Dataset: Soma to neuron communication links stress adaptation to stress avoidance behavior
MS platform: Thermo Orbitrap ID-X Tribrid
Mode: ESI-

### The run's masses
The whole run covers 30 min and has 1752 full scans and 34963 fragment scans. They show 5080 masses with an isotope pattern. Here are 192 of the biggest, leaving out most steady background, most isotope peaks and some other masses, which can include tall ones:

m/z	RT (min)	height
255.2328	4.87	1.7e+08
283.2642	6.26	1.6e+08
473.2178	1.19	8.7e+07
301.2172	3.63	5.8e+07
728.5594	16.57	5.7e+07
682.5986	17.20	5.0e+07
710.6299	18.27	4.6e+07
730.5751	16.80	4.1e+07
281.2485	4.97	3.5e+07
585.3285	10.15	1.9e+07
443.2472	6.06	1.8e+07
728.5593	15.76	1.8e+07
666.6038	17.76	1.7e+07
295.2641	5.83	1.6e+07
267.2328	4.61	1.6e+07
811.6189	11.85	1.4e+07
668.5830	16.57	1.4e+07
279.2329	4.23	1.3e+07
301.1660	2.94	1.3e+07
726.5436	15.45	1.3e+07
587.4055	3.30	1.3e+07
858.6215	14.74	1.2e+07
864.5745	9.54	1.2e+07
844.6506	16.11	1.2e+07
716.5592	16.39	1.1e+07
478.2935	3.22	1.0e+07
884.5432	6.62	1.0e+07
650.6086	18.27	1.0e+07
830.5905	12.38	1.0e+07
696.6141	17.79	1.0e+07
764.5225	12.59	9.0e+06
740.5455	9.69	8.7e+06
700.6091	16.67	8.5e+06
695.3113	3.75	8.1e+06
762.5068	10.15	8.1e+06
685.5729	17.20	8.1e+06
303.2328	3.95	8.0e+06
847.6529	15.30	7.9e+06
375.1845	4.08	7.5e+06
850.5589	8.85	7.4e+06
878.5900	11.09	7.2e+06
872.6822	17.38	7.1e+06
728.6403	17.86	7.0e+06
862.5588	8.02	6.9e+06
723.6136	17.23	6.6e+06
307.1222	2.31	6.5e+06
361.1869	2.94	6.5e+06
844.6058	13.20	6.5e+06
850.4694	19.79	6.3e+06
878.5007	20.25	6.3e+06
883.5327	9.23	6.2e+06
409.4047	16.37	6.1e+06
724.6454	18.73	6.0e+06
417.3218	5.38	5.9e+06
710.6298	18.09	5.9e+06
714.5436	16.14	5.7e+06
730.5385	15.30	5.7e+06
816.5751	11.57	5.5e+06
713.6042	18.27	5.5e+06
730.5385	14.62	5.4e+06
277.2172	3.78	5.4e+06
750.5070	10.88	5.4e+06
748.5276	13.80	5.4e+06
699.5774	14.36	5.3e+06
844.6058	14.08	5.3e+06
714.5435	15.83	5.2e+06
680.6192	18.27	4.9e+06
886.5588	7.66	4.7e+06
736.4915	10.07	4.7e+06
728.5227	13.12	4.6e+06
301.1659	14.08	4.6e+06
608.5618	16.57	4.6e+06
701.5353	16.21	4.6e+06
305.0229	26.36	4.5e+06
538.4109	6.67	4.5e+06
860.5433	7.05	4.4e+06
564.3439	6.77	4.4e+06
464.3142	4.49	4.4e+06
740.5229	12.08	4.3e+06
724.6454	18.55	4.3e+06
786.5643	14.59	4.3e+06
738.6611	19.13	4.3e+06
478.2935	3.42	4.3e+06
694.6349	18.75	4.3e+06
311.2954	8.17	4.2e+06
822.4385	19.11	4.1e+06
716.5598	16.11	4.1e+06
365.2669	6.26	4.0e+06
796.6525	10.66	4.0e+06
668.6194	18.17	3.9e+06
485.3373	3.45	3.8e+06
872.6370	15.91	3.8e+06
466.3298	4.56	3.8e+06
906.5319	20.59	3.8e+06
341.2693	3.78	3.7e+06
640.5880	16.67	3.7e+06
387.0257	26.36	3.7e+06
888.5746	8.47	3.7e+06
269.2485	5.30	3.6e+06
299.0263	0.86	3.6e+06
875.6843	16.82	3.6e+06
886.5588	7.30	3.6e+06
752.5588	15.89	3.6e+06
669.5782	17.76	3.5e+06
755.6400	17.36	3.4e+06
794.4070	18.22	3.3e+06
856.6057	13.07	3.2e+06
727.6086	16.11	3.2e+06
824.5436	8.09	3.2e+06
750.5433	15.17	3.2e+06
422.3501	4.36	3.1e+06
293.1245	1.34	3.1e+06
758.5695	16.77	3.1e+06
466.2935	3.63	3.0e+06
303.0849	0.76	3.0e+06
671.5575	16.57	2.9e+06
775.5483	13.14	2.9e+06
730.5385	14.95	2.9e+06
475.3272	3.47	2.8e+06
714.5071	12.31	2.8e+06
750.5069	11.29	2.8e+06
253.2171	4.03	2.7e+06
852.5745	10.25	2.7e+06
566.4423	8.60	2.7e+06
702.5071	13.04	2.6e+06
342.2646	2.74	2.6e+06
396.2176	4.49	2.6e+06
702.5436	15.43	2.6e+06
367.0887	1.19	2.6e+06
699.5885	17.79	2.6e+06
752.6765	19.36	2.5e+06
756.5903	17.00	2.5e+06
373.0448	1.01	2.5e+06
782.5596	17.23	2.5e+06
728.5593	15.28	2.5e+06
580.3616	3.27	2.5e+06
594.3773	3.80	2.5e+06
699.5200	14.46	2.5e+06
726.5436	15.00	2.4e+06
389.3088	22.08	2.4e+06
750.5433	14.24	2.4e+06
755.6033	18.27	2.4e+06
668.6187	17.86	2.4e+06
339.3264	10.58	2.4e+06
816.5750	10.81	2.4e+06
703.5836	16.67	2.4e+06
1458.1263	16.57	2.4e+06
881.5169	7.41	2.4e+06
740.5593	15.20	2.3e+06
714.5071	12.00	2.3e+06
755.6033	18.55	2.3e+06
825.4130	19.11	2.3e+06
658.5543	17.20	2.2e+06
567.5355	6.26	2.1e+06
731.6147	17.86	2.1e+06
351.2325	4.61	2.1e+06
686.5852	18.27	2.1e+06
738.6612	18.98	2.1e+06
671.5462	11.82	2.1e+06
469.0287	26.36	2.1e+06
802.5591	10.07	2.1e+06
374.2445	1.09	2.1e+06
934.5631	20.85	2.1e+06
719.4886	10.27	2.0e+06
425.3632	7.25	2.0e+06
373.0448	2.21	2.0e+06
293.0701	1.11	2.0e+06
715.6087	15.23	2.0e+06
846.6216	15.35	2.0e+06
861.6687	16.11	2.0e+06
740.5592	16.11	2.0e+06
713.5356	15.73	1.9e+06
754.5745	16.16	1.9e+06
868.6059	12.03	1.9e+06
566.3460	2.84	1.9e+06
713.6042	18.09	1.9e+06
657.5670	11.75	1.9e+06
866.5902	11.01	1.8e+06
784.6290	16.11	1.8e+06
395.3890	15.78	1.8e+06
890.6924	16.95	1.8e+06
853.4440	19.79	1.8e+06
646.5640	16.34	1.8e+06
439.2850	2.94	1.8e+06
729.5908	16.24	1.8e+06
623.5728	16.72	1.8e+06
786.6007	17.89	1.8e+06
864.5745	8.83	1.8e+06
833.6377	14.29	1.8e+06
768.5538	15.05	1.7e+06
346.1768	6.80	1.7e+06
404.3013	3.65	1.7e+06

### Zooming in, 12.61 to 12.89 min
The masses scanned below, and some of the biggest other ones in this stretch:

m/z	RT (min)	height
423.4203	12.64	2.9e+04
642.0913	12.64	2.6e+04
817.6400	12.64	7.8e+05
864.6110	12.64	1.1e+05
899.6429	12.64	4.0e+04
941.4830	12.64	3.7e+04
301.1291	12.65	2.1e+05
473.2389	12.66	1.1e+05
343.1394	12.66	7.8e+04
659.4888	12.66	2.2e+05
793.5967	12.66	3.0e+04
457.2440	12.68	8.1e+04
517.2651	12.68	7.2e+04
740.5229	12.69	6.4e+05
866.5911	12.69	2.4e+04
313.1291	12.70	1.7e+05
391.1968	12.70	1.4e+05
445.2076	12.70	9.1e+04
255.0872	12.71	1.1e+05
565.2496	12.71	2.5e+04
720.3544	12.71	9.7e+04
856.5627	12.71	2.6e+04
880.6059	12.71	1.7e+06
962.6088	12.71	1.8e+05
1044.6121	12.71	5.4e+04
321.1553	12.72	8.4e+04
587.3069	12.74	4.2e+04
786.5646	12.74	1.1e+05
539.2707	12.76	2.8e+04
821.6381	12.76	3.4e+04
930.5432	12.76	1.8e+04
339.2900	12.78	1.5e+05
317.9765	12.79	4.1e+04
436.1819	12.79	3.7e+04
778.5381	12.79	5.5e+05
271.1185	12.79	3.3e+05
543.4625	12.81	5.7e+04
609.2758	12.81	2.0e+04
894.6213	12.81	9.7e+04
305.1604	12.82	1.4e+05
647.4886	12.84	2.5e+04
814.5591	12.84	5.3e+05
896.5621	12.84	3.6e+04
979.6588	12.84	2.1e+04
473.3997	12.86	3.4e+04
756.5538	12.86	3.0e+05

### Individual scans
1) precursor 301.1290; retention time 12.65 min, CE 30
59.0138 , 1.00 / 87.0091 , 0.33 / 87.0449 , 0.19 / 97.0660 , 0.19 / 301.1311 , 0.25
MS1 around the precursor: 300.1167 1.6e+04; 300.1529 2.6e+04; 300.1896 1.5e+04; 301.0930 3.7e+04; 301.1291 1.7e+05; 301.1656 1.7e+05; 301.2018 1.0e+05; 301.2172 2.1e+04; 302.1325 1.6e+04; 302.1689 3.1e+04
Tentative composition C14H21O7-. The spectrum may be mixed.
Annotated peaks: 301.1311: precursor; 97.0660: C6H9O-; 87.0449: C4H7O2-; 87.0091: C3H3O3-; 59.0138: C2H3O2-

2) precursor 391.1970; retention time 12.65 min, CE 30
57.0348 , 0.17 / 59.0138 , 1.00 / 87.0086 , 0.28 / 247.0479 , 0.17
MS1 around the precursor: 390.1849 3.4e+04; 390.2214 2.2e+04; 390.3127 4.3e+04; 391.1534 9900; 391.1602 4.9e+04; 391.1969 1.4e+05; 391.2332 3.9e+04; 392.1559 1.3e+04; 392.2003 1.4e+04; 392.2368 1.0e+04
Tentative composition C18H31O9-.
Annotated peaks: 87.0086: C3H3O3-; 59.0138: C2H3O2-; 57.0348: C3H5O-

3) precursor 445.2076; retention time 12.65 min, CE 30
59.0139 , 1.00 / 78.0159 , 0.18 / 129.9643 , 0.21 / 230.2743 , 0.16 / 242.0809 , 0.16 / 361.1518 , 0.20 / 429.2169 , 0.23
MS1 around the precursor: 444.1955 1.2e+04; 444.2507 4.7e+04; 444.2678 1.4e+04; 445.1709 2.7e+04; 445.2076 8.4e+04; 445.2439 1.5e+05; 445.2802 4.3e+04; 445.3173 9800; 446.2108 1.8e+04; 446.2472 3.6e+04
The ion is C21H33O10-. This scan alone may not settle the call. The spectrum may be mixed.

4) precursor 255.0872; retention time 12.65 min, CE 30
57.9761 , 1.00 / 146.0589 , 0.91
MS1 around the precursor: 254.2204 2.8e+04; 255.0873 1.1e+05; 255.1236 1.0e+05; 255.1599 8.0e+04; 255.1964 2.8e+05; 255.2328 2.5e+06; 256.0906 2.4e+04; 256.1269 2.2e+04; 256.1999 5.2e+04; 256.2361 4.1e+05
Tentative composition C12H15O6-. This scan alone may not settle the call. The spectrum may be mixed.

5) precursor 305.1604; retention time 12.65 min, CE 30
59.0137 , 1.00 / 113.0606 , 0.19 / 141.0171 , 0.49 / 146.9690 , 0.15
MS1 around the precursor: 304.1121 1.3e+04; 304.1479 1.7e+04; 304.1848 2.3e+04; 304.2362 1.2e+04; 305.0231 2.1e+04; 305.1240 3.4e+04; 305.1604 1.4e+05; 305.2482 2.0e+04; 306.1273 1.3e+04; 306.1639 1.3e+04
Tentative composition C14H25O7-. This scan alone may not settle the call.
Annotated peaks: 113.0606: C6H9O2-; 59.0137: C2H3O2-

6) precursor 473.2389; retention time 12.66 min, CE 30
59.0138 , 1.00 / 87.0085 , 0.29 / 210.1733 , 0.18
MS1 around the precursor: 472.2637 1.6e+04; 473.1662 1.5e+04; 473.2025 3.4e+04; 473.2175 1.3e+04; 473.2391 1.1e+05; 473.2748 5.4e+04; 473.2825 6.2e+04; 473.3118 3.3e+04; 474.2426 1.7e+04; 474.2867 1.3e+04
Tentative composition C23H37O10-. Another ion of the same compound would help confirm this. The spectrum may be mixed.
Annotated peaks: 87.0085: C3H3O3-; 59.0138: C2H3O2-

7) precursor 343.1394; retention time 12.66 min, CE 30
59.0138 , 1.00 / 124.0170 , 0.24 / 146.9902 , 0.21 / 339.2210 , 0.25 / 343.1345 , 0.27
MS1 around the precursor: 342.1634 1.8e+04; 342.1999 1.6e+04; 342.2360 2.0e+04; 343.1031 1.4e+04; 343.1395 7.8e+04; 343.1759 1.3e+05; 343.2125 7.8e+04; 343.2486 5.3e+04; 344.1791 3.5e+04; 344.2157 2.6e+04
Tentative composition C16H23O8-. The spectrum may be mixed.
Annotated peaks: 124.0170: C6H4O3-•; 59.0138: C2H3O2-

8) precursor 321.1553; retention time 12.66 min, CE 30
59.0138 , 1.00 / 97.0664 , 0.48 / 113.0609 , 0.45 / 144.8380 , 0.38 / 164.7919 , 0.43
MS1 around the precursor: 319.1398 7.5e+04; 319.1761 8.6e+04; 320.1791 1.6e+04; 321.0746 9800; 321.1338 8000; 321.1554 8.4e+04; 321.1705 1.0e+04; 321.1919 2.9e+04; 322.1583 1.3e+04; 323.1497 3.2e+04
The ion is C14H25O8-.
Annotated peaks: 113.0609: C6H9O2-; 97.0664: C6H9O-; 59.0138: C2H3O2-

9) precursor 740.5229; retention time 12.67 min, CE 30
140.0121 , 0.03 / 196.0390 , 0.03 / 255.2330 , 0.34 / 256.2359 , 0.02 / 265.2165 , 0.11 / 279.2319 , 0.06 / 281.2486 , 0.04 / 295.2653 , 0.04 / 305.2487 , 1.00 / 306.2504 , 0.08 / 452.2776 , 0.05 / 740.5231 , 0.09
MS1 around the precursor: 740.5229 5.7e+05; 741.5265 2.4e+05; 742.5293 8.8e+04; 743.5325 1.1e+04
The fragments point to phosphatidylethanolamine: PE 16:0_20:3, C41H76NO8P, [M-H]-. Double-bond positions are not determined.
Annotated peaks: 740.5231: precursor; 452.2776: C21H43NO7P-; 305.2487: C20H33O2-; 279.2319: C18H31O2-; 265.2165: C17H29O2-; 255.2330: C16H31O2-

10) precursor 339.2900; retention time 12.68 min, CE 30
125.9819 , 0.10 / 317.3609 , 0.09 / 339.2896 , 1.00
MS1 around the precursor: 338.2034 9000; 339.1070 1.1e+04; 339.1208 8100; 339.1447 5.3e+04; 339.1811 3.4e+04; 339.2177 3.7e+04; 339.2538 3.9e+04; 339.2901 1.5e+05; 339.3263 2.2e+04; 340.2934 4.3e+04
Tentative composition C21H39O3-. This scan alone may not settle the call. The spectrum may be mixed.

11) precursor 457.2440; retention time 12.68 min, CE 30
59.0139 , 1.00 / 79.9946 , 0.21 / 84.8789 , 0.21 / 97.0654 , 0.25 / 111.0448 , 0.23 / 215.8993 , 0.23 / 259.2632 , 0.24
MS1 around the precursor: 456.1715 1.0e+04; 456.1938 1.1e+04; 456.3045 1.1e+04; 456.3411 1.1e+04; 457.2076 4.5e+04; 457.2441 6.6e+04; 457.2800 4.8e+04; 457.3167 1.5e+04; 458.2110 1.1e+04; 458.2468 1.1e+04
Tentative composition C23H37O9-. This scan alone may not settle the call. The spectrum may be mixed.
Annotated peaks: 111.0448: C6H7O2-; 97.0654: C6H9O-; 59.0139: C2H3O2-

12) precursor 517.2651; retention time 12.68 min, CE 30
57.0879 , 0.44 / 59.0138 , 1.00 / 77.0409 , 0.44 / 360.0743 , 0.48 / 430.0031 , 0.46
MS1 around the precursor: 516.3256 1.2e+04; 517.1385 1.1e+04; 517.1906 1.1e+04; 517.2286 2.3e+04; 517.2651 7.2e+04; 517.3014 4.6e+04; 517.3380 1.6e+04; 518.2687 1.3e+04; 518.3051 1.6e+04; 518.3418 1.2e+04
Tentative composition C25H41O11-. Another ion of the same compound would help confirm this. The spectrum may be mixed.

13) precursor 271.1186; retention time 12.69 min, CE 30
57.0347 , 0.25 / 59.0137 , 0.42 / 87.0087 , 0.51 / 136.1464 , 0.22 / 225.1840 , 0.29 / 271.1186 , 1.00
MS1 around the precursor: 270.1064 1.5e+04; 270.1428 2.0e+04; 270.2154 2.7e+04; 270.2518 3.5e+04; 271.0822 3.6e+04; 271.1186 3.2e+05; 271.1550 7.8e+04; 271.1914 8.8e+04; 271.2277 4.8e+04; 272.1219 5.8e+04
Tentative composition C13H19O6-.
Annotated peaks: 271.1186: precursor; 87.0087: C3H3O3-; 59.0137: C2H3O2-; 57.0347: C3H5O-

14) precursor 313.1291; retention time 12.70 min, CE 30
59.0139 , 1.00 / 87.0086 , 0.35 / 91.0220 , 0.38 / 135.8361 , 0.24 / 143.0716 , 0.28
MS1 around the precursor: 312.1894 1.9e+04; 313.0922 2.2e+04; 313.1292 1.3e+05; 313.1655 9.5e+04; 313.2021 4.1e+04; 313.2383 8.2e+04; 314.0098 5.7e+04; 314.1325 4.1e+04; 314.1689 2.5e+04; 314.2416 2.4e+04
Tentative composition C15H21O7-. This scan alone may not settle the call. The spectrum may be mixed.
Annotated peaks: 143.0716: C7H11O3-; 87.0086: C3H3O3-; 59.0139: C2H3O2-

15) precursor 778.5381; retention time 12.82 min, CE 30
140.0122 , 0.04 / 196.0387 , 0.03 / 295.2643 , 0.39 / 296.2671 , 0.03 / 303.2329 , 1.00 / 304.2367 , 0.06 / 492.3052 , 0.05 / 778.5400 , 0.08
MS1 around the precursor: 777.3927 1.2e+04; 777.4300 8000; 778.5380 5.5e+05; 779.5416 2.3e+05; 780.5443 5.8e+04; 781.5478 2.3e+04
Lipid: PE 19:1_20:4 (C44H78NO8P, [M-H]-).
Annotated peaks: 778.5400: precursor; 303.2329: C20H31O2-; 295.2643: C19H35O2-

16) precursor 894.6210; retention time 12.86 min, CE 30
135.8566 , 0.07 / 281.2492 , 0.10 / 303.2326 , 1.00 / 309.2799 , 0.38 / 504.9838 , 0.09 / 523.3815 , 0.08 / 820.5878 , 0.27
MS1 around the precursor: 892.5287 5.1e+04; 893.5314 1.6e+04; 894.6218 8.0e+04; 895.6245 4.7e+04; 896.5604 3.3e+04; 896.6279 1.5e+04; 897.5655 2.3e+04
[M+CH3COO]- of PC 20:1_20:4, C48H86NO8P (rule-based lipid annotation).
Annotated peaks: 820.5878: C47H83NO8P- loss of C3H6O2; 309.2799: C20H37O2-; 303.2326: C20H31O2-; 281.2492: C18H33O2-

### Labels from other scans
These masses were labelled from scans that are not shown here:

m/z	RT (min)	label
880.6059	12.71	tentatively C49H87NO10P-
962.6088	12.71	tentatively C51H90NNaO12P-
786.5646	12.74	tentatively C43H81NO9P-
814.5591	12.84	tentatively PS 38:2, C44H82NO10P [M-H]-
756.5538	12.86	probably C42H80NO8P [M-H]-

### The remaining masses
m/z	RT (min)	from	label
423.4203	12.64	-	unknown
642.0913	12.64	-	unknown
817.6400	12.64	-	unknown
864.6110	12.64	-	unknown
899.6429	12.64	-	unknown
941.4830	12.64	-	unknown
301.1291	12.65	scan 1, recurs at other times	tentatively C14H21O7- (the spectrum may be mixed) (perhaps background, or a peak's tail)
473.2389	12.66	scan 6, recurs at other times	tentatively C23H37O10- (the spectrum may be mixed) (perhaps background, or a peak's tail)
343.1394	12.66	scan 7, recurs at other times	tentatively C16H23O8- (the spectrum may be mixed) (perhaps background, or a peak's tail)
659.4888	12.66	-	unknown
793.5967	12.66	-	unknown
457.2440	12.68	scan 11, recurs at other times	tentatively C23H37O9- (the spectrum may be mixed) (perhaps background, or a peak's tail)
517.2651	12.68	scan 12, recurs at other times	tentatively C25H41O11- (the spectrum may be mixed) (perhaps background, or a peak's tail)
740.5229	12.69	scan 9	PE 16:0_20:3, C41H76NO8P [M-H]-
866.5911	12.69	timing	probably [M+HCOO]- of the molecule that gives 880.6059 (tentatively C47H84NO8P)
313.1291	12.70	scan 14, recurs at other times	tentatively C15H21O7- (the spectrum may be mixed) (perhaps background, or a peak's tail)
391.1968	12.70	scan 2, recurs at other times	tentatively C18H31O9- (perhaps background, or a peak's tail)
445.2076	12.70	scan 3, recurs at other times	probably C21H33O10- (the spectrum may be mixed) (perhaps background, or a peak's tail)
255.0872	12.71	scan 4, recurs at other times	tentatively C12H15O6- (the spectrum may be mixed) (perhaps background, or a peak's tail)
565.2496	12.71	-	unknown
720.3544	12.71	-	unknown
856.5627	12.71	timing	probably [M+Cl]- of the molecule that gives 880.6059 (tentatively C47H84NO8P)
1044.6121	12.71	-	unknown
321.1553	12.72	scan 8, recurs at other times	C14H25O8- (perhaps background, or a peak's tail)
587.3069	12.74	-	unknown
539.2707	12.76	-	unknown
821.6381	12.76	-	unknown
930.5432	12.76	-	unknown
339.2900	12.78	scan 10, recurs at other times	tentatively C21H39O3- (the spectrum may be mixed) (perhaps background, or a peak's tail)
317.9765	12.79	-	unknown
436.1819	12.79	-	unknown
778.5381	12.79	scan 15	PE 19:1_20:4, C44H78NO8P [M-H]-
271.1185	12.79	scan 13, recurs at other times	tentatively C13H19O6- (perhaps background, or a peak's tail)
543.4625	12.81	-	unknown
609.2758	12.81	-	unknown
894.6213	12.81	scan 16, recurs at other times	PC 20:1_20:4, C48H86NO8P [M+CH3COO]- (perhaps background, or a peak's tail)
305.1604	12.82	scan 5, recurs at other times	tentatively C14H25O7- (perhaps background, or a peak's tail)
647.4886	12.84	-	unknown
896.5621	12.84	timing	probably [M-H+CH3COONa]- of the molecule that gives 814.5591 (tentatively PS 38:2)
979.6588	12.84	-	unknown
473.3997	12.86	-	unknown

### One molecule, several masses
- At 12.71 min, 3 masses probably come from one molecule, C47H84NO8P: 880.6059 [M+CH3COO]-, 866.5911 [M+HCOO]- and 856.5627 [M+Cl]-.
- At 12.84 min, 2 masses probably come from one molecule, tentatively PS 38:2 (C44H82NO10P): 814.5591 [M-H]- and 896.5621 [M-H+CH3COONa]-.